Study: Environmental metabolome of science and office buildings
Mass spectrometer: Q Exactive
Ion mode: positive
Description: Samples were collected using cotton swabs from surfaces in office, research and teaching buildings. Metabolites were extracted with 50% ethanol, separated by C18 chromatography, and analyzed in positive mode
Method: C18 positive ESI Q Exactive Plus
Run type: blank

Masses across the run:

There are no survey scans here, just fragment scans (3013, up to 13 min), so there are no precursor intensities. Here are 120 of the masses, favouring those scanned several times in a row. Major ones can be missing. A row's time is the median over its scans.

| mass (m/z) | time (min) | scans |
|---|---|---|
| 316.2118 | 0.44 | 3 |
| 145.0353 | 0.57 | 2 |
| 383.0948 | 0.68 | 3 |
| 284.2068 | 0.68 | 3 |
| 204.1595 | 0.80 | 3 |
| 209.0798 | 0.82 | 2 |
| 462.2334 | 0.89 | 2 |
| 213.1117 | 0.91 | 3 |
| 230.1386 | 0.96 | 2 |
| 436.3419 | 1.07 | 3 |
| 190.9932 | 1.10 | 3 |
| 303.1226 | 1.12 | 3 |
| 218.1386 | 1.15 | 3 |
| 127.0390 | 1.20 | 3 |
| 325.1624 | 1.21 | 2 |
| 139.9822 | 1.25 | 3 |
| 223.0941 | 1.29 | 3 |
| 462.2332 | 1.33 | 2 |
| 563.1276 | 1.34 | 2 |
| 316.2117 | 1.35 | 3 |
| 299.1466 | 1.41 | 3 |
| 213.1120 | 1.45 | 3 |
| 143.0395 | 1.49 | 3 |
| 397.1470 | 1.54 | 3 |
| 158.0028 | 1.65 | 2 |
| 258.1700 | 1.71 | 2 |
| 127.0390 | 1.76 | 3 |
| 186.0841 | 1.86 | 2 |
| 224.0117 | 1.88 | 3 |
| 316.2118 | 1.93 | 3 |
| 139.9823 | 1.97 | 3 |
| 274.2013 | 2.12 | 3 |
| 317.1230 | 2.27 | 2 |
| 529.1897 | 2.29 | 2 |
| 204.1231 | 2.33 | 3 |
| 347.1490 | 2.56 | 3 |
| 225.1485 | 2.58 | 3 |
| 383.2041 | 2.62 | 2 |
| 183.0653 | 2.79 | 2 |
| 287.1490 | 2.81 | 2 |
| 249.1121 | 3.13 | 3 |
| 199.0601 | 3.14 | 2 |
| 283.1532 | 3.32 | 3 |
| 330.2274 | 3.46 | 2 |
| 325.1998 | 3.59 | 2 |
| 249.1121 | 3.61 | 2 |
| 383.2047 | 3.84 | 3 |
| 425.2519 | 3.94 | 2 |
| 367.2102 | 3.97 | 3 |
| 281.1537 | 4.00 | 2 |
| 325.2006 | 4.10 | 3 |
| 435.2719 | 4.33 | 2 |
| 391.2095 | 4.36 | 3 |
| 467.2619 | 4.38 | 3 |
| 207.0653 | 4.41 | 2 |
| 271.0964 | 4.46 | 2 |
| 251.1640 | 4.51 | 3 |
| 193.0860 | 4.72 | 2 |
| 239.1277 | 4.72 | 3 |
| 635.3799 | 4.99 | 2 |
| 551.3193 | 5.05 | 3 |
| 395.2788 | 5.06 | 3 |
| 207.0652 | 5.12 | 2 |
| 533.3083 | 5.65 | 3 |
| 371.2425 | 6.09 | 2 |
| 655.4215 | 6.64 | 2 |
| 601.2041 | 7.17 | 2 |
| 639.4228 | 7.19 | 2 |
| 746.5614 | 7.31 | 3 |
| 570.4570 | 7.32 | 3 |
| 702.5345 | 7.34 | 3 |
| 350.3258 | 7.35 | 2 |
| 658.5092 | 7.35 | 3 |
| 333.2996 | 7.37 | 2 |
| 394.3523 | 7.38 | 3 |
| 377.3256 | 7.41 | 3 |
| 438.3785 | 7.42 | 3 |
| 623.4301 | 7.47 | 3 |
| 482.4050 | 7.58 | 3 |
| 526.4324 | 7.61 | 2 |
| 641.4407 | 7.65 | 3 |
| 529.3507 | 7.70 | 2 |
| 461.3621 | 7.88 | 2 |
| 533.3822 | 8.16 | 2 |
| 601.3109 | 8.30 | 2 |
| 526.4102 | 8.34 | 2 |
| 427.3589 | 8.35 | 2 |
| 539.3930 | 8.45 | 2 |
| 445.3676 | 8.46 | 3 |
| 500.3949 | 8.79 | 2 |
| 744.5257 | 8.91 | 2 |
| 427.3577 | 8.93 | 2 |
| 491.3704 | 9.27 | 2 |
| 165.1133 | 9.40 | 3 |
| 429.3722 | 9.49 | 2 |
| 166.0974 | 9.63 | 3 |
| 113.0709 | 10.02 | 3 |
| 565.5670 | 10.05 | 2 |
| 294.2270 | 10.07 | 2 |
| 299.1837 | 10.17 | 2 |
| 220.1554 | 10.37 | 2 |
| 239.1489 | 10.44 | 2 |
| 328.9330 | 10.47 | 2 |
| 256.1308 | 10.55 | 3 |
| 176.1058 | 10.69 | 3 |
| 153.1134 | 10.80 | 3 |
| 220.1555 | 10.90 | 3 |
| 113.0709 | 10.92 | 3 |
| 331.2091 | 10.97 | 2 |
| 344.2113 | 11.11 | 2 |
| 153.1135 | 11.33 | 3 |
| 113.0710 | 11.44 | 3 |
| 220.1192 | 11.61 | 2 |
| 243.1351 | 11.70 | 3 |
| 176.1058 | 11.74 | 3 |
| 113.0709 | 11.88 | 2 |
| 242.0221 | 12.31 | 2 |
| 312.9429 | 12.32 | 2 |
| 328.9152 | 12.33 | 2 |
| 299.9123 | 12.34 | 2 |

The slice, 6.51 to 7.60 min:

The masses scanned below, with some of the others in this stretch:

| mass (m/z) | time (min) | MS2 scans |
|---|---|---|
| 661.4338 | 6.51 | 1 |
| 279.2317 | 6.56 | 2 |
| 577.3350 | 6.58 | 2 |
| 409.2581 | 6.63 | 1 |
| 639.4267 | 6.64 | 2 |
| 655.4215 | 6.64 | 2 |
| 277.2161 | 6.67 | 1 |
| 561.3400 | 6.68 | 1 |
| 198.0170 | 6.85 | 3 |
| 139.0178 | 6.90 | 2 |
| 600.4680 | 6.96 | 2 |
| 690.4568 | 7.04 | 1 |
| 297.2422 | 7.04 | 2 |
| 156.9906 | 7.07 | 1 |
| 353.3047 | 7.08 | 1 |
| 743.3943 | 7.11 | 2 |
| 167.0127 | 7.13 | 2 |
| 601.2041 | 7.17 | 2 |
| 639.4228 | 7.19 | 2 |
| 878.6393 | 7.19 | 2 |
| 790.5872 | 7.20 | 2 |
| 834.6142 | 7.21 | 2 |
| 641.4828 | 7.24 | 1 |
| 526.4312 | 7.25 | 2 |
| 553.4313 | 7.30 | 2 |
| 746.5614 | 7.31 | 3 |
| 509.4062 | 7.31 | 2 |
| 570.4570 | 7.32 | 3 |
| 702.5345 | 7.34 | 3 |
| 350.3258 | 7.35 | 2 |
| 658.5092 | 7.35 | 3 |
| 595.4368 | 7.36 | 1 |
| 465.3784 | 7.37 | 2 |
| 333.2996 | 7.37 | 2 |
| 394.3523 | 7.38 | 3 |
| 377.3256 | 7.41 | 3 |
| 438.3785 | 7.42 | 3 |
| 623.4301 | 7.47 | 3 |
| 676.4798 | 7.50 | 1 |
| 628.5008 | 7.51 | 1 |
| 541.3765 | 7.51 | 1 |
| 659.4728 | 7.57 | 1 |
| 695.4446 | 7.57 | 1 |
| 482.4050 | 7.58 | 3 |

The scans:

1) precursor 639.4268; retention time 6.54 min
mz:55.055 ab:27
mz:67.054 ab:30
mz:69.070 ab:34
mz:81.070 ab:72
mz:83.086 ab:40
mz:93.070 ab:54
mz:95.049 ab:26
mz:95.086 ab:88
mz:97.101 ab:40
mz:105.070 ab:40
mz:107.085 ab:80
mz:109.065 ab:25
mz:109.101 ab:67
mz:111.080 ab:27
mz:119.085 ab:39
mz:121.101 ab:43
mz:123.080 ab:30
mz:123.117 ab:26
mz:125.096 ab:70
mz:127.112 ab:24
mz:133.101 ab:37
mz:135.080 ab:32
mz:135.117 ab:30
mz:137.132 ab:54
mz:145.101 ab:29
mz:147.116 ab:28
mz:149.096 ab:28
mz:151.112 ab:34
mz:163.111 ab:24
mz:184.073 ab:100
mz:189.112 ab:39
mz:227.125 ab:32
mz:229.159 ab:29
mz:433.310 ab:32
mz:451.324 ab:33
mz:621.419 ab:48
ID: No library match. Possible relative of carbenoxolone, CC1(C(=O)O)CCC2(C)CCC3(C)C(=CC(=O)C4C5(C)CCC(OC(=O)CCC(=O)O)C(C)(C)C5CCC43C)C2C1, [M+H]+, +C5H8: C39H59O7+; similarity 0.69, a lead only. Ranked ion formulas (unconfirmed): C39H59O7+, score 0.83. Top candidate: [M+H]+ of C39H58O7. Assuming C39H59O7+: assigned product ions: 433.310 C30H41O2+, 229.159 C16H21O+, 189.112 C9H17O4+, 163.111 C11H15O+, 151.112 C10H15O+, 149.096 C10H13O+, 147.116 C11H15+, 145.101 C11H13+, 137.132 C10H17+, 135.117 C10H15+, 135.080 C9H11O+, 133.101 C10H13+, 127.112 C8H15O+, 123.117 C9H15+, 123.080 C8H11O+, 119.085 C9H11+, 111.080 C7H11O+, 109.101 C8H13+, 109.065 C7H9O+, 107.085 C8H11+, 105.070 C8H9+, 97.101 C7H13+, 95.086 C7H11+, 95.049 C6H7O+, 93.070 C7H9+, 83.086 C6H11+, 81.070 C6H9+, 69.070 C5H9+, 67.054 C5H7+, 55.055 C4H7+.

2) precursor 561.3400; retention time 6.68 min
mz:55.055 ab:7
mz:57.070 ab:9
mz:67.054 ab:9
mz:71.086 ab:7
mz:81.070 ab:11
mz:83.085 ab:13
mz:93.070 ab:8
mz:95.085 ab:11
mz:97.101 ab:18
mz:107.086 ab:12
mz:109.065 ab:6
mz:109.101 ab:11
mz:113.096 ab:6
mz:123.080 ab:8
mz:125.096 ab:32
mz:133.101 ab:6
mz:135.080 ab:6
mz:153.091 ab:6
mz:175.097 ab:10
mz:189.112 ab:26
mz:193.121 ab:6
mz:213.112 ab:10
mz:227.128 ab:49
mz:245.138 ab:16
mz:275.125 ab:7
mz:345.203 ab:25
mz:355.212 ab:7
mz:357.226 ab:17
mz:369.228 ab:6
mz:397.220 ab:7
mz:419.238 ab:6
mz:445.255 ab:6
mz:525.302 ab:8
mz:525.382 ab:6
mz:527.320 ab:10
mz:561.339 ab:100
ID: Ion formula probably C30H50NaO8+. This spectrum alone may not be enough to confirm it. Confidence 0.52.
Peak formulas, by exact mass:
- 561.339 = precursor
- 445.255 = C24H38NaO6+
- 397.220 = C19H34NaO7+
- 369.228 = C20H33O6+
- 357.226 = C19H33O6+
- 355.212 = C19H31O6+
- 345.203 = C19H30NaO4+
- 275.125 = C14H20NaO4+
- 245.138 = C12H21O5+
- 227.128 = C12H19O4+
- 213.112 = C11H17O4+
- 193.121 = C10H18NaO2+
- 189.112 = C9H17O4+
- 175.097 = C8H15O4+
- 153.091 = C9H13O2+
- 135.080 = C9H11O+
- 133.101 = C10H13+
- 123.080 = C8H11O+
- 113.096 = C7H13O+
- 109.101 = C8H13+
- 109.065 = C7H9O+
- 107.086 = C8H11+
- 97.101 = C7H13+
- 95.085 = C7H11+
- 93.070 = C7H9+
- 83.085 = C6H11+
- 81.070 = C6H9+
- 71.086 = C5H11+
- 67.054 = C5H7+
- 57.070 = C4H9+
- 55.055 = C4H7+

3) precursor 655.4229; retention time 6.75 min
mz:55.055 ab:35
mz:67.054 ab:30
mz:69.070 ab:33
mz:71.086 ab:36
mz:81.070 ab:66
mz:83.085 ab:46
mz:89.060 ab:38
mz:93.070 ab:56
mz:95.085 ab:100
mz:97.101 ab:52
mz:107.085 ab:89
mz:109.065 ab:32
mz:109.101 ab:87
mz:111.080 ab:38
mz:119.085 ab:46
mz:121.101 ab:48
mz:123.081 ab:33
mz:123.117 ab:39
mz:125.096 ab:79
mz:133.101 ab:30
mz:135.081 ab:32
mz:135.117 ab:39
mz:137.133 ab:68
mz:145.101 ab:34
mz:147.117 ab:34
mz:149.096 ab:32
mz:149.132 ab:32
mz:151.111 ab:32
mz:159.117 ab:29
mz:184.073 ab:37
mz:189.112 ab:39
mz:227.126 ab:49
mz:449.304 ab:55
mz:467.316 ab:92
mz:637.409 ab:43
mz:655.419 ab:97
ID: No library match. No confident formula. Small ions: 159.117 C12H15+, 151.111 C10H15O+, 149.132 C11H17+, 149.096 C10H13O+, 147.117 C11H15+, 145.101 C11H13+, 137.133 C10H17+, 135.117 C10H15+, 135.081 C9H11O+, 133.101 C10H13+, 123.117 C9H15+, 123.081 C8H11O+, 119.085 C9H11+, 111.080 C7H11O+, 109.101 C8H13+, 109.065 C7H9O+, 107.085 C8H11+, 97.101 C7H13+, 95.085 C7H11+, 93.070 C7H9+, 89.060 C4H9O2+, 83.085 C6H11+, 81.070 C6H9+, 71.086 C5H11+, 69.070 C5H9+, 67.054 C5H7+, 55.055 C4H7+. Often a marker: 89.060 (polyethylene glycol unit); isomers are possible.

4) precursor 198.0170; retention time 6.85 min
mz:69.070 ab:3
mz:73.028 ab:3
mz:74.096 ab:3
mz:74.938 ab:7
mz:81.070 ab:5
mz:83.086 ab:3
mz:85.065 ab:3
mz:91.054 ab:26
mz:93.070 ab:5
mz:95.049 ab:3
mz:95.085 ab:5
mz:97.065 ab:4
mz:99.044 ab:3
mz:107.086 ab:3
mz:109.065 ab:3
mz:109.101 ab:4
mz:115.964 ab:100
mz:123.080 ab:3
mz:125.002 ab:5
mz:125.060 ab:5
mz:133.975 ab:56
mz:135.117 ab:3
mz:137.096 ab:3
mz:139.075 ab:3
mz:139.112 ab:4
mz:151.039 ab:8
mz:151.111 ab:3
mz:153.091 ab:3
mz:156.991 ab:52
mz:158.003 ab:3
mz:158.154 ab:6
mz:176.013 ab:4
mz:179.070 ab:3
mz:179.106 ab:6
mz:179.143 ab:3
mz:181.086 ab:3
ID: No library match. No confident formula.

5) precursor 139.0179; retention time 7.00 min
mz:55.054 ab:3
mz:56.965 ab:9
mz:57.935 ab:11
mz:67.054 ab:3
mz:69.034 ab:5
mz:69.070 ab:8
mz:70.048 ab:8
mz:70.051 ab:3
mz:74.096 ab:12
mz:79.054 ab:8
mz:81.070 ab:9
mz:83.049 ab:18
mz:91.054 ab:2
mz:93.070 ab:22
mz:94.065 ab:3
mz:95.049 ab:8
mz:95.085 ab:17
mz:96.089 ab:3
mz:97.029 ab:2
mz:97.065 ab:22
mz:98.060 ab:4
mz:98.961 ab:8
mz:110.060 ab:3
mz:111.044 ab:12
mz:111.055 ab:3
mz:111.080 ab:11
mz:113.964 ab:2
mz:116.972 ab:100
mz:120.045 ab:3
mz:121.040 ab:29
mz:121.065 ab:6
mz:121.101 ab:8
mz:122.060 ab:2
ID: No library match. No confident formula.

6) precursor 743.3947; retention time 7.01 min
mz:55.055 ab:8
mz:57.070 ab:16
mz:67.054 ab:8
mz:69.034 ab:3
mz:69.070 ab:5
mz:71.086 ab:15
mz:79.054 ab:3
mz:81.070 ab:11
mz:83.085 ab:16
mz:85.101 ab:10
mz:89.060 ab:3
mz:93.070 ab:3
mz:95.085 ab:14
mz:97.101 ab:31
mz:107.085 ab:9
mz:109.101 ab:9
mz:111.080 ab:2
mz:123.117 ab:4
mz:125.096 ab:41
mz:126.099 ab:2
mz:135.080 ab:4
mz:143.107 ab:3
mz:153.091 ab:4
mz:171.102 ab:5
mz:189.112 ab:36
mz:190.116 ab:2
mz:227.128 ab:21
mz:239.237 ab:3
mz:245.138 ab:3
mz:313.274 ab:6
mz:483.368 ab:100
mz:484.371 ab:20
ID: Tentatively the lipid PI 25:1;O2 (C34H63O15P, [M+H]+). Confidence 0.65.
Peak formulas, by exact mass:
- 483.368 = C28H51O6+
- 313.274 = C19H37O3+
- 227.128 = C12H19O4+
- 189.112 = C9H17O4+
- 171.102 = C9H15O3+
- 153.091 = C9H13O2+
- 109.101 = C8H13+
- 107.085 = C8H11+
- 97.101 = C7H13+
- 95.085 = C7H11+
- 85.101 = C6H13+
- 83.085 = C6H11+
- 81.070 = C6H9+
- 71.086 = C5H11+
- 69.070 = C5H9+
- 67.054 = C5H7+
- 57.070 = C4H9+
- 55.055 = C4H7+

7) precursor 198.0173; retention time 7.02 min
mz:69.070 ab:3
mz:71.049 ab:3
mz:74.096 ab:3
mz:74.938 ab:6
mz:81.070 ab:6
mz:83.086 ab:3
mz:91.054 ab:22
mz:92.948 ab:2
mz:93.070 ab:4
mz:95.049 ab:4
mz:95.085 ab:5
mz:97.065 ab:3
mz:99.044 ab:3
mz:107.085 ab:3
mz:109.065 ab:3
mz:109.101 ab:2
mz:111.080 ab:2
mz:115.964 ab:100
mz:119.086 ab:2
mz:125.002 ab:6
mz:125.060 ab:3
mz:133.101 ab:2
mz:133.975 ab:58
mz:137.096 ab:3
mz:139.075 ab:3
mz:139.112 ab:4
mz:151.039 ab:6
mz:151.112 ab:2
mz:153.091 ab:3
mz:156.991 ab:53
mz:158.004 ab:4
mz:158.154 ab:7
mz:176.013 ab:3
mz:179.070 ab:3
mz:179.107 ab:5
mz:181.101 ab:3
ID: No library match. No confident formula.

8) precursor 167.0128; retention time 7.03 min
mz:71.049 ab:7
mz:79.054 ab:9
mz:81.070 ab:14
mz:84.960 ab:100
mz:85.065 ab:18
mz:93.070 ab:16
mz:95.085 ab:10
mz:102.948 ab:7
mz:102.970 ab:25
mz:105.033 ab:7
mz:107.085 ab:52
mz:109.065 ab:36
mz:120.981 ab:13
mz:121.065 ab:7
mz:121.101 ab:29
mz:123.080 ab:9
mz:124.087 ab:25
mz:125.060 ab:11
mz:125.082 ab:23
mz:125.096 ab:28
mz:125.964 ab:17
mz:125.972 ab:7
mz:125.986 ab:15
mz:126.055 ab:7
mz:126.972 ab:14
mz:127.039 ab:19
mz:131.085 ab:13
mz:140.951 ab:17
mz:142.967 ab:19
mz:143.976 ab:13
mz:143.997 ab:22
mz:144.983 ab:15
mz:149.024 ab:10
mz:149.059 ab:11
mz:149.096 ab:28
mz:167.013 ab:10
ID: Likely calcium adduct ion: CaC5H7N2O2+. Confidence 0.54.

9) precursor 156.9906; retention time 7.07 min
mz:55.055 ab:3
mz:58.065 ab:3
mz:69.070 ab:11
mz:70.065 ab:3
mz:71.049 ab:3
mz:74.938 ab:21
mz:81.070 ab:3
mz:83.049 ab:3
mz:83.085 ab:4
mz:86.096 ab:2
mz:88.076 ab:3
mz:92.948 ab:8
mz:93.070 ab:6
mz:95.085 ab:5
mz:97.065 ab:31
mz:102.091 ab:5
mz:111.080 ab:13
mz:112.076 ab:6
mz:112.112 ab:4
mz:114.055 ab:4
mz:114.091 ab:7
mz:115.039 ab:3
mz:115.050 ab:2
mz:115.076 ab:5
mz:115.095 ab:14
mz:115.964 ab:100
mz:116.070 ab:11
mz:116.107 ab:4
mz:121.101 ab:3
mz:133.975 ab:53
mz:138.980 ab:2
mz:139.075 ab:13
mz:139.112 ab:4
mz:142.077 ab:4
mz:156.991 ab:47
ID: Reads as inorganic or metal-containing ion. A better scan would help confirm this. Confidence 0.78.

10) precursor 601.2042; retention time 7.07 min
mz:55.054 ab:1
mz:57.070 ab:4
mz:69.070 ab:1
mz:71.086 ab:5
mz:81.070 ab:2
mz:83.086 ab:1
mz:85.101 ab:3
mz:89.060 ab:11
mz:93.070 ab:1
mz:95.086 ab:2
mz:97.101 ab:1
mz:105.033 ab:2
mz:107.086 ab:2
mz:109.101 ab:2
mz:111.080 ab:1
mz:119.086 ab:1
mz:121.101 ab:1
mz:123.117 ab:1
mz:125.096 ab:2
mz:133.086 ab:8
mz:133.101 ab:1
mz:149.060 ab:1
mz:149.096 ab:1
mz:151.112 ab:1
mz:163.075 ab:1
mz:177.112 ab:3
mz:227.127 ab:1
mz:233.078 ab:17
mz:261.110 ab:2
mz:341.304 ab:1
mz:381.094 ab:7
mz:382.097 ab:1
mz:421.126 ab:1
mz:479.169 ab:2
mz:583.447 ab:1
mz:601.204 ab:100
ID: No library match. Ranked ion formulas (unconfirmed): C32H34NaO10+, score 0.36. Small ions: 151.112 C10H15O+, 133.101 C10H13+, 133.086 C6H13O3+, 123.117 C9H15+, 119.086 C9H11+, 109.101 C8H13+, 107.086 C8H11+, 97.101 C7H13+, 95.086 C7H11+, 93.070 C7H9+, 89.060 C4H9O2+, 85.101 C6H13+, 83.086 C6H11+, 81.070 C6H9+, 71.086 C5H11+, 69.070 C5H9+, 57.070 C4H9+. Often a marker: 133.086 (polyethylene glycol unit), 89.060 (polyethylene glycol unit); isomers are possible.

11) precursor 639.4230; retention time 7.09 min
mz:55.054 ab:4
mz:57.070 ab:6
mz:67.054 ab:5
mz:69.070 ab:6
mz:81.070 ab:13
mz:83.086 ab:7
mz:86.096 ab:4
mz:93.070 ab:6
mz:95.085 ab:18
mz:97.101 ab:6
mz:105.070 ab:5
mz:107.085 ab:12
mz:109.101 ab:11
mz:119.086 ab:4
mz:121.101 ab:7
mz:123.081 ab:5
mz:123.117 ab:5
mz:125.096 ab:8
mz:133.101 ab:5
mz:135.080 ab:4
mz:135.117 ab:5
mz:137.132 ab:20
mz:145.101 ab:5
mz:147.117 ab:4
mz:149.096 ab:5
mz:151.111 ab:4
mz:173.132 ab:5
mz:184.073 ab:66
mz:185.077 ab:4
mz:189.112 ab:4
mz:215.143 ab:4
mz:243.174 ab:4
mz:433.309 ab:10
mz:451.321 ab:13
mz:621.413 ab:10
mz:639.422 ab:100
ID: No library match. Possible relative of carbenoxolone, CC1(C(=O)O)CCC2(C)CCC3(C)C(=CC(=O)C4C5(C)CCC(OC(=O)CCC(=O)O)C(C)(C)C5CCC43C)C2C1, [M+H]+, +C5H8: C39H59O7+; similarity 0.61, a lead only. Ranked ion formulas (unconfirmed): C37H60NaO7+, score 0.32. Mass differences fit H2O to 621.413. Small ions: 173.132 C13H17+, 151.111 C10H15O+, 149.096 C10H13O+, 147.117 C11H15+, 145.101 C11H13+, 137.132 C10H17+, 135.117 C10H15+, 135.080 C9H11O+, 133.101 C10H13+, 123.117 C9H15+, 123.081 C8H11O+, 119.086 C9H11+, 109.101 C8H13+, 107.085 C8H11+, 105.070 C8H9+, 97.101 C7H13+, 95.085 C7H11+, 93.070 C7H9+, 86.096 C5H12N+, 83.086 C6H11+, 81.070 C6H9+, 69.070 C5H9+, 67.054 C5H7+, 57.070 C4H9+, 55.054 C4H7+.

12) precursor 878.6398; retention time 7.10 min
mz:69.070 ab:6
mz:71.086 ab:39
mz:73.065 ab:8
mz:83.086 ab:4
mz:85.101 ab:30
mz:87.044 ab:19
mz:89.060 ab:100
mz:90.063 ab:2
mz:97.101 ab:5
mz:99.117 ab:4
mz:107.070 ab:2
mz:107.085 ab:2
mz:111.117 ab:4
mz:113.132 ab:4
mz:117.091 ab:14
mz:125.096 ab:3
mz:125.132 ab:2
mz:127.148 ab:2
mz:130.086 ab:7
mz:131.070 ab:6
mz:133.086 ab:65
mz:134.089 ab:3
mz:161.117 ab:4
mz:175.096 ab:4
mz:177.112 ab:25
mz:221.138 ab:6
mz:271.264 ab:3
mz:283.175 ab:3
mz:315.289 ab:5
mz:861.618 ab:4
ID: [M+NH4]+ of C43H88O16; a weak lead is CCCCCCCCCCCCCOCCOCCOCCOCCOCCOCCOCCOCCOCCOCCOCCOCCOCCOCCOCCO or something close to it. Confidence 0.51.
Peak formulas, by exact mass:
- 315.289 = C19H39O3+
- 221.138 = C10H21O5+
- 177.112 = C8H17O4+
- 175.096 = C8H15O4+
- 133.086 = C6H13O3+
- 131.070 = C6H11O3+
- 117.091 = C6H13O2+
- 113.132 = C8H17+
- 111.117 = C8H15+
- 99.117 = C7H15+
- 97.101 = C7H13+
- 89.060 = C4H9O2+
- 87.044 = C4H7O2+
- 85.101 = C6H13+
- 73.065 = C4H9O+
- 71.086 = C5H11+
- 69.070 = C5H9+
Chance of each structure for C43H88O16 [M+NH4]+:
- CCCCCCCCCCCCCOCCOCCOCCOCCOCCOCCOCCOCCOCCOCCOCCOCCOCCOCCOCCO 0.28
- CC(C)CCCCCCCCCCOCCOCCOCCOCCOCCOCCOCCOCCOCCOCCOCCOCCOCCOCCOCCO 0.07
- other 0.65

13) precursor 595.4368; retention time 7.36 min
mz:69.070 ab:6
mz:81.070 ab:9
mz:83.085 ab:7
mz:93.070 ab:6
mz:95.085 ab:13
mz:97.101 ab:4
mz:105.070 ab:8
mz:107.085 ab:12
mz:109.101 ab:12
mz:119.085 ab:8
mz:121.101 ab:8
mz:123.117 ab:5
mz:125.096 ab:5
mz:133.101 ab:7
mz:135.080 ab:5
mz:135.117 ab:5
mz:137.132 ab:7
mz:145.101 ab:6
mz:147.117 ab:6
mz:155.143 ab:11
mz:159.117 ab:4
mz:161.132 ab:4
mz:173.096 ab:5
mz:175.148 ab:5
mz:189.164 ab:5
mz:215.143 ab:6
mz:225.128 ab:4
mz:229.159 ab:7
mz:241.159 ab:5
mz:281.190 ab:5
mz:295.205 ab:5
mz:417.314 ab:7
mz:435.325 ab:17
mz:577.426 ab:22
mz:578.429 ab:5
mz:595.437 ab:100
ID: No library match. Ranked ion formulas (unconfirmed): C38H59O5+, score 0.89. Assuming C38H59O5+: assigned ions: 577.426 C38H57O4+, 435.325 C30H43O2+, 417.314 C30H41O+, 295.205 C21H27O+, 281.190 C20H25O+, 241.159 C17H21O+, 229.159 C16H21O+, 225.128 C16H17O+, 215.143 C15H19O+, 189.164 C14H21+, 175.148 C13H19+, 173.096 C12H13O+, 161.132 C12H17+, 159.117 C12H15+, 155.143 C10H19O+, 147.117 C11H15+, 145.101 C11H13+, 137.132 C10H17+, 135.117 C10H15+, 135.080 C9H11O+, 133.101 C10H13+, 123.117 C9H15+, 119.085 C9H11+, 109.101 C8H13+, 107.085 C8H11+, 105.070 C8H9+, 97.101 C7H13+, 95.085 C7H11+, 93.070 C7H9+, 83.085 C6H11+, 81.070 C6H9+, 69.070 C5H9+. Mass differences fit H2O to 577.426.

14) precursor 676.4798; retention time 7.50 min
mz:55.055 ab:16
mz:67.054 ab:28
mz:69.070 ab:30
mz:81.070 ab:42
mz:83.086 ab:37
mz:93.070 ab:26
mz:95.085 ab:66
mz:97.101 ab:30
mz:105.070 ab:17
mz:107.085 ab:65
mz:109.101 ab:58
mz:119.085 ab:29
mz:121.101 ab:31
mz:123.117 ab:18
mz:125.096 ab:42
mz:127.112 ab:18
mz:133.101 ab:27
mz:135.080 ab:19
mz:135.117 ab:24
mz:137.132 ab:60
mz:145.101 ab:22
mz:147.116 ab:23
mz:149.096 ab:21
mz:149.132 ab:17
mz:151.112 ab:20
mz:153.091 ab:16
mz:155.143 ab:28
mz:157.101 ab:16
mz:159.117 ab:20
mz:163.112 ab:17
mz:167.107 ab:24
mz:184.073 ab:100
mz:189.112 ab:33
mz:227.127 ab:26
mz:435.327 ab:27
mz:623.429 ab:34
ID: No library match. Ranked ion formulas (unconfirmed): C39H66NO8+, score 0.27. Small ions: 167.107 C10H15O2+, 163.112 C11H15O+, 159.117 C12H15+, 155.143 C10H19O+, 153.091 C9H13O2+, 151.112 C10H15O+, 149.132 C11H17+, 149.096 C10H13O+, 147.116 C11H15+, 145.101 C11H13+, 137.132 C10H17+, 135.117 C10H15+, 135.080 C9H11O+, 133.101 C10H13+, 127.112 C8H15O+, 123.117 C9H15+, 119.085 C9H11+, 109.101 C8H13+, 107.085 C8H11+, 105.070 C8H9+, 97.101 C7H13+, 95.085 C7H11+, 93.070 C7H9+, 83.086 C6H11+, 81.070 C6H9+, 69.070 C5H9+, 67.054 C5H7+, 55.055 C4H7+.

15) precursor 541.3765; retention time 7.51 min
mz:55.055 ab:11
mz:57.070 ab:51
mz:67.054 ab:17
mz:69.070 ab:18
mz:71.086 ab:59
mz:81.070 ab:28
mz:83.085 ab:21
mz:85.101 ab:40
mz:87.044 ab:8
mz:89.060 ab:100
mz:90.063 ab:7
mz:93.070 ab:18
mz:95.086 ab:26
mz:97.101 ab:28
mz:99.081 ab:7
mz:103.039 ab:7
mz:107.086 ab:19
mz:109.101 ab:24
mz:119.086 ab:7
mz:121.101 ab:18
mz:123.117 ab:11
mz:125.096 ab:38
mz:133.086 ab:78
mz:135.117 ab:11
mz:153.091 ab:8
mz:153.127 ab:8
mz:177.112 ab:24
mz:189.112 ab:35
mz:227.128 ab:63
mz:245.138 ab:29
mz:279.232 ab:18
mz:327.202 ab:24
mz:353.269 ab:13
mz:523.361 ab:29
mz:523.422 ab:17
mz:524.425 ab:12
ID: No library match. Ranked ion formulas (unconfirmed): C27H57O8S+, score 0.08. Small ions: 153.127 C10H17O+, 135.117 C10H15+, 133.086 C6H13O3+, 123.117 C9H15+, 119.086 C9H11+, 109.101 C8H13+, 107.086 C8H11+, 103.039 C4H7O3+, 99.081 C6H11O+, 97.101 C7H13+, 95.086 C7H11+, 93.070 C7H9+, 89.060 C4H9O2+, 87.044 C4H7O2+, 85.101 C6H13+, 83.085 C6H11+, 81.070 C6H9+, 71.086 C5H11+, 69.070 C5H9+, 67.054 C5H7+, 57.070 C4H9+, 55.055 C4H7+. Often a marker: 133.086 (polyethylene glycol unit), 89.060 (polyethylene glycol unit); isomers are possible.

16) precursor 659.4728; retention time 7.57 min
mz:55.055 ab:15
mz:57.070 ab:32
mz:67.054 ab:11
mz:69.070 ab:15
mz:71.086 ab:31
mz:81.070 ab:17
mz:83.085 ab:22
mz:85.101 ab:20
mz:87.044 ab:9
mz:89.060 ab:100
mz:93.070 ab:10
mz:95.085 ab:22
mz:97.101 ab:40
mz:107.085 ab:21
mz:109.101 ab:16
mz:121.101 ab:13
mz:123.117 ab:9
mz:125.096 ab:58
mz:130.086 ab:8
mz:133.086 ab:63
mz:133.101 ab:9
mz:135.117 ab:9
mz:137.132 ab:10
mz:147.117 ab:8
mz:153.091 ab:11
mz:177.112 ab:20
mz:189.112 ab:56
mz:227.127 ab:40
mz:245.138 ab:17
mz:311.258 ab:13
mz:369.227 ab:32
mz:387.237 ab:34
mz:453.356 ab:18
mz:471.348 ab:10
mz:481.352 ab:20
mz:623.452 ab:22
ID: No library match. Ranked ion formulas (unconfirmed): C36H67O10+, score 0.85. Top candidate: [M+H]+ of C36H66O10. Assuming C36H67O10+: assigned ions: 623.452 C36H63O8+, 481.352 C28H49O6+, 387.237 C20H35O7+, 369.227 C20H33O6+, 311.258 C19H35O3+, 245.138 C12H21O5+, 227.127 C12H19O4+, 189.112 C9H17O4+, 153.091 C9H13O2+, 147.117 C11H15+, 137.132 C10H17+, 135.117 C10H15+, 133.101 C10H13+, 123.117 C9H15+, 109.101 C8H13+, 107.085 C8H11+, 97.101 C7H13+, 95.085 C7H11+, 93.070 C7H9+, 87.044 C4H7O2+, 85.101 C6H13+, 83.085 C6H11+, 81.070 C6H9+, 71.086 C5H11+, 69.070 C5H9+, 67.054 C5H7+, 57.070 C4H9+, 55.055 C4H7+. Mass differences fit 2 H2O to 623.452.

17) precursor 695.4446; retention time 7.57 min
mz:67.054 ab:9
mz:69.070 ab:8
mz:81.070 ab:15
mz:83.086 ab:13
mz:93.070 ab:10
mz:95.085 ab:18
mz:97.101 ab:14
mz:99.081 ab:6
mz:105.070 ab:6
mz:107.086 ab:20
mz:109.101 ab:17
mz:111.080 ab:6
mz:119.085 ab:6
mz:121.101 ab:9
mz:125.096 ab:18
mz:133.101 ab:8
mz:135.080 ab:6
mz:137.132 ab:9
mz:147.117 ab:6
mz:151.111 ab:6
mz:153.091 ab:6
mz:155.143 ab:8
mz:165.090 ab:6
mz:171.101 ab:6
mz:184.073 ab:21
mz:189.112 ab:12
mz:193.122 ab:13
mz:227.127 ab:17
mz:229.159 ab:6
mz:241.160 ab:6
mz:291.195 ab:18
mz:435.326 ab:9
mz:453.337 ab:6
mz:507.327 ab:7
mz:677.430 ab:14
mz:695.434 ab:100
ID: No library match. No confident formula. Small ions: 171.101 C9H15O3+, 155.143 C10H19O+, 153.091 C9H13O2+, 151.111 C10H15O+, 147.117 C11H15+, 137.132 C10H17+, 135.080 C9H11O+, 133.101 C10H13+, 119.085 C9H11+, 111.080 C7H11O+, 109.101 C8H13+, 107.086 C8H11+, 105.070 C8H9+, 99.081 C6H11O+, 97.101 C7H13+, 95.085 C7H11+, 93.070 C7H9+, 83.086 C6H11+, 81.070 C6H9+, 69.070 C5H9+, 67.054 C5H7+.

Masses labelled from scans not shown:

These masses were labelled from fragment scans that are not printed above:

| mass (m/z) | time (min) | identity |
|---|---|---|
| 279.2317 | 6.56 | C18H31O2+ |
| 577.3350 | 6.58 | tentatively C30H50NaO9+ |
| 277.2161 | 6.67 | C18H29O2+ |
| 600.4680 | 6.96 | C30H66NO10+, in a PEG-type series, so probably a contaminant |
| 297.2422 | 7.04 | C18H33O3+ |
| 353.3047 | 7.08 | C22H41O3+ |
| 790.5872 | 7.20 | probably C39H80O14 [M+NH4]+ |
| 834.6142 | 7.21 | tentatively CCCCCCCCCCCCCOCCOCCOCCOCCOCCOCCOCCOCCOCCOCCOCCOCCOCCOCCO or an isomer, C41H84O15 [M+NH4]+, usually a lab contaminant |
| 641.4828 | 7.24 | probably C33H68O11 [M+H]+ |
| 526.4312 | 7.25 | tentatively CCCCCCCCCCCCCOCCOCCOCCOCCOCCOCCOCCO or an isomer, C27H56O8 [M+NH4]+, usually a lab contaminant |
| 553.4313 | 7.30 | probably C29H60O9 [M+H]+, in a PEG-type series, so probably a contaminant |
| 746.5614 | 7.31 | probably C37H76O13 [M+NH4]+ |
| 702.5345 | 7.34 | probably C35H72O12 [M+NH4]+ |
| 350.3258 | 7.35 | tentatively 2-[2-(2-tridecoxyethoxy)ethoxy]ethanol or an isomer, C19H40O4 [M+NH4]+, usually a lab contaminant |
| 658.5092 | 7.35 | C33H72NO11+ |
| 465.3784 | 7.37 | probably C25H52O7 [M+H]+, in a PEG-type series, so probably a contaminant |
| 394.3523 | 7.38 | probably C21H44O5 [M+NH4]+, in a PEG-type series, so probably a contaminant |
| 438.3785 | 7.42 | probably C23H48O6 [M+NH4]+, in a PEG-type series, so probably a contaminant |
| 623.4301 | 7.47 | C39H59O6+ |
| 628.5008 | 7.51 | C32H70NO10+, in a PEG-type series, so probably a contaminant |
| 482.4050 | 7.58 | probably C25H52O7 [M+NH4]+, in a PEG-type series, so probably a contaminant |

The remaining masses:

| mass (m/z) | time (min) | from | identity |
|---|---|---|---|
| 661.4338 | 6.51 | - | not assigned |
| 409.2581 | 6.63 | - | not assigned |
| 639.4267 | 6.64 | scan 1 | not assigned |
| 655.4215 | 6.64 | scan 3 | not assigned |
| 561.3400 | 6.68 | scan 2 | tentatively C30H50NaO8+ |
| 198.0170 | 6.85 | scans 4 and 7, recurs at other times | not assigned (perhaps background, or a peak's tail) |
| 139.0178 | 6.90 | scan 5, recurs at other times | not assigned (perhaps background, or a peak's tail) |
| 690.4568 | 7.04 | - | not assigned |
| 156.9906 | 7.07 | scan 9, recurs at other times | probably an inorganic or metal-containing ion (perhaps background, or a peak's tail) |
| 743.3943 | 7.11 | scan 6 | tentatively PI 25:1;O2, C34H63O15P [M+H]+ |
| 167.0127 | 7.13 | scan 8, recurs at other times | probably a calcium adduct ion (perhaps background, or a peak's tail) |
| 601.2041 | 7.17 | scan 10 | not assigned |
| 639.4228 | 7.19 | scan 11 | not assigned |
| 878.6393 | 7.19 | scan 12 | tentatively CCCCCCCCCCCCCOCCOCCOCCOCCOCCOCCOCCOCCOCCOCCOCCOCCOCCOCCOCCO or an isomer, C43H88O16 [M+NH4]+, usually a lab contaminant |
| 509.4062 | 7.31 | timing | probably [M+H]+ of the molecule that gives 526.4312 (tentatively CCCCCCCCCCCCCOCCOCCOCCOCCOCCOCCOCCO or an isomer), usually a lab contaminant |
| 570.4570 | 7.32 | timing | probably [M+NH4]+ of the molecule that gives 553.4313 (C29H60O9), in a PEG-type series, so probably a contaminant |
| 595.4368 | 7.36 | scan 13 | not assigned |
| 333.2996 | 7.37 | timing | probably [M+H]+ of the molecule that gives 350.3258 (tentatively 2-[2-(2-tridecoxyethoxy)ethoxy]ethanol or an isomer), usually a lab contaminant |
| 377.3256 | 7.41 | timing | probably [M+H]+ of the molecule that gives 394.3523 (C21H44O5), in a PEG-type series, so probably a contaminant |
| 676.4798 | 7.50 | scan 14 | not assigned |
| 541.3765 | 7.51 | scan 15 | not assigned |
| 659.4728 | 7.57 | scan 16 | not assigned |
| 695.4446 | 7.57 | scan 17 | not assigned |

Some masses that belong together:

- At 7.25 min, 2 masses probably come from one molecule, tentatively CCCCCCCCCCCCCOCCOCCOCCOCCOCCOCCOCCO or an isomer (C27H56O8), usually a lab contaminant: 526.4312 [M+NH4]+ and 509.4062 [M+H]+.
- At 7.30 min, 2 masses probably come from one molecule, C29H60O9, in a PEG-type series, so probably a contaminant: 553.4313 [M+H]+ and 570.4570 [M+NH4]+.
- At 7.35 min, 2 masses probably come from one molecule, tentatively 2-[2-(2-tridecoxyethoxy)ethoxy]ethanol or an isomer (C19H40O4), usually a lab contaminant: 350.3258 [M+NH4]+ and 333.2996 [M+H]+.
- At 7.38 min, 2 masses probably come from one molecule, C21H44O5, in a PEG-type series, so probably a contaminant: 394.3523 [M+NH4]+ and 377.3256 [M+H]+.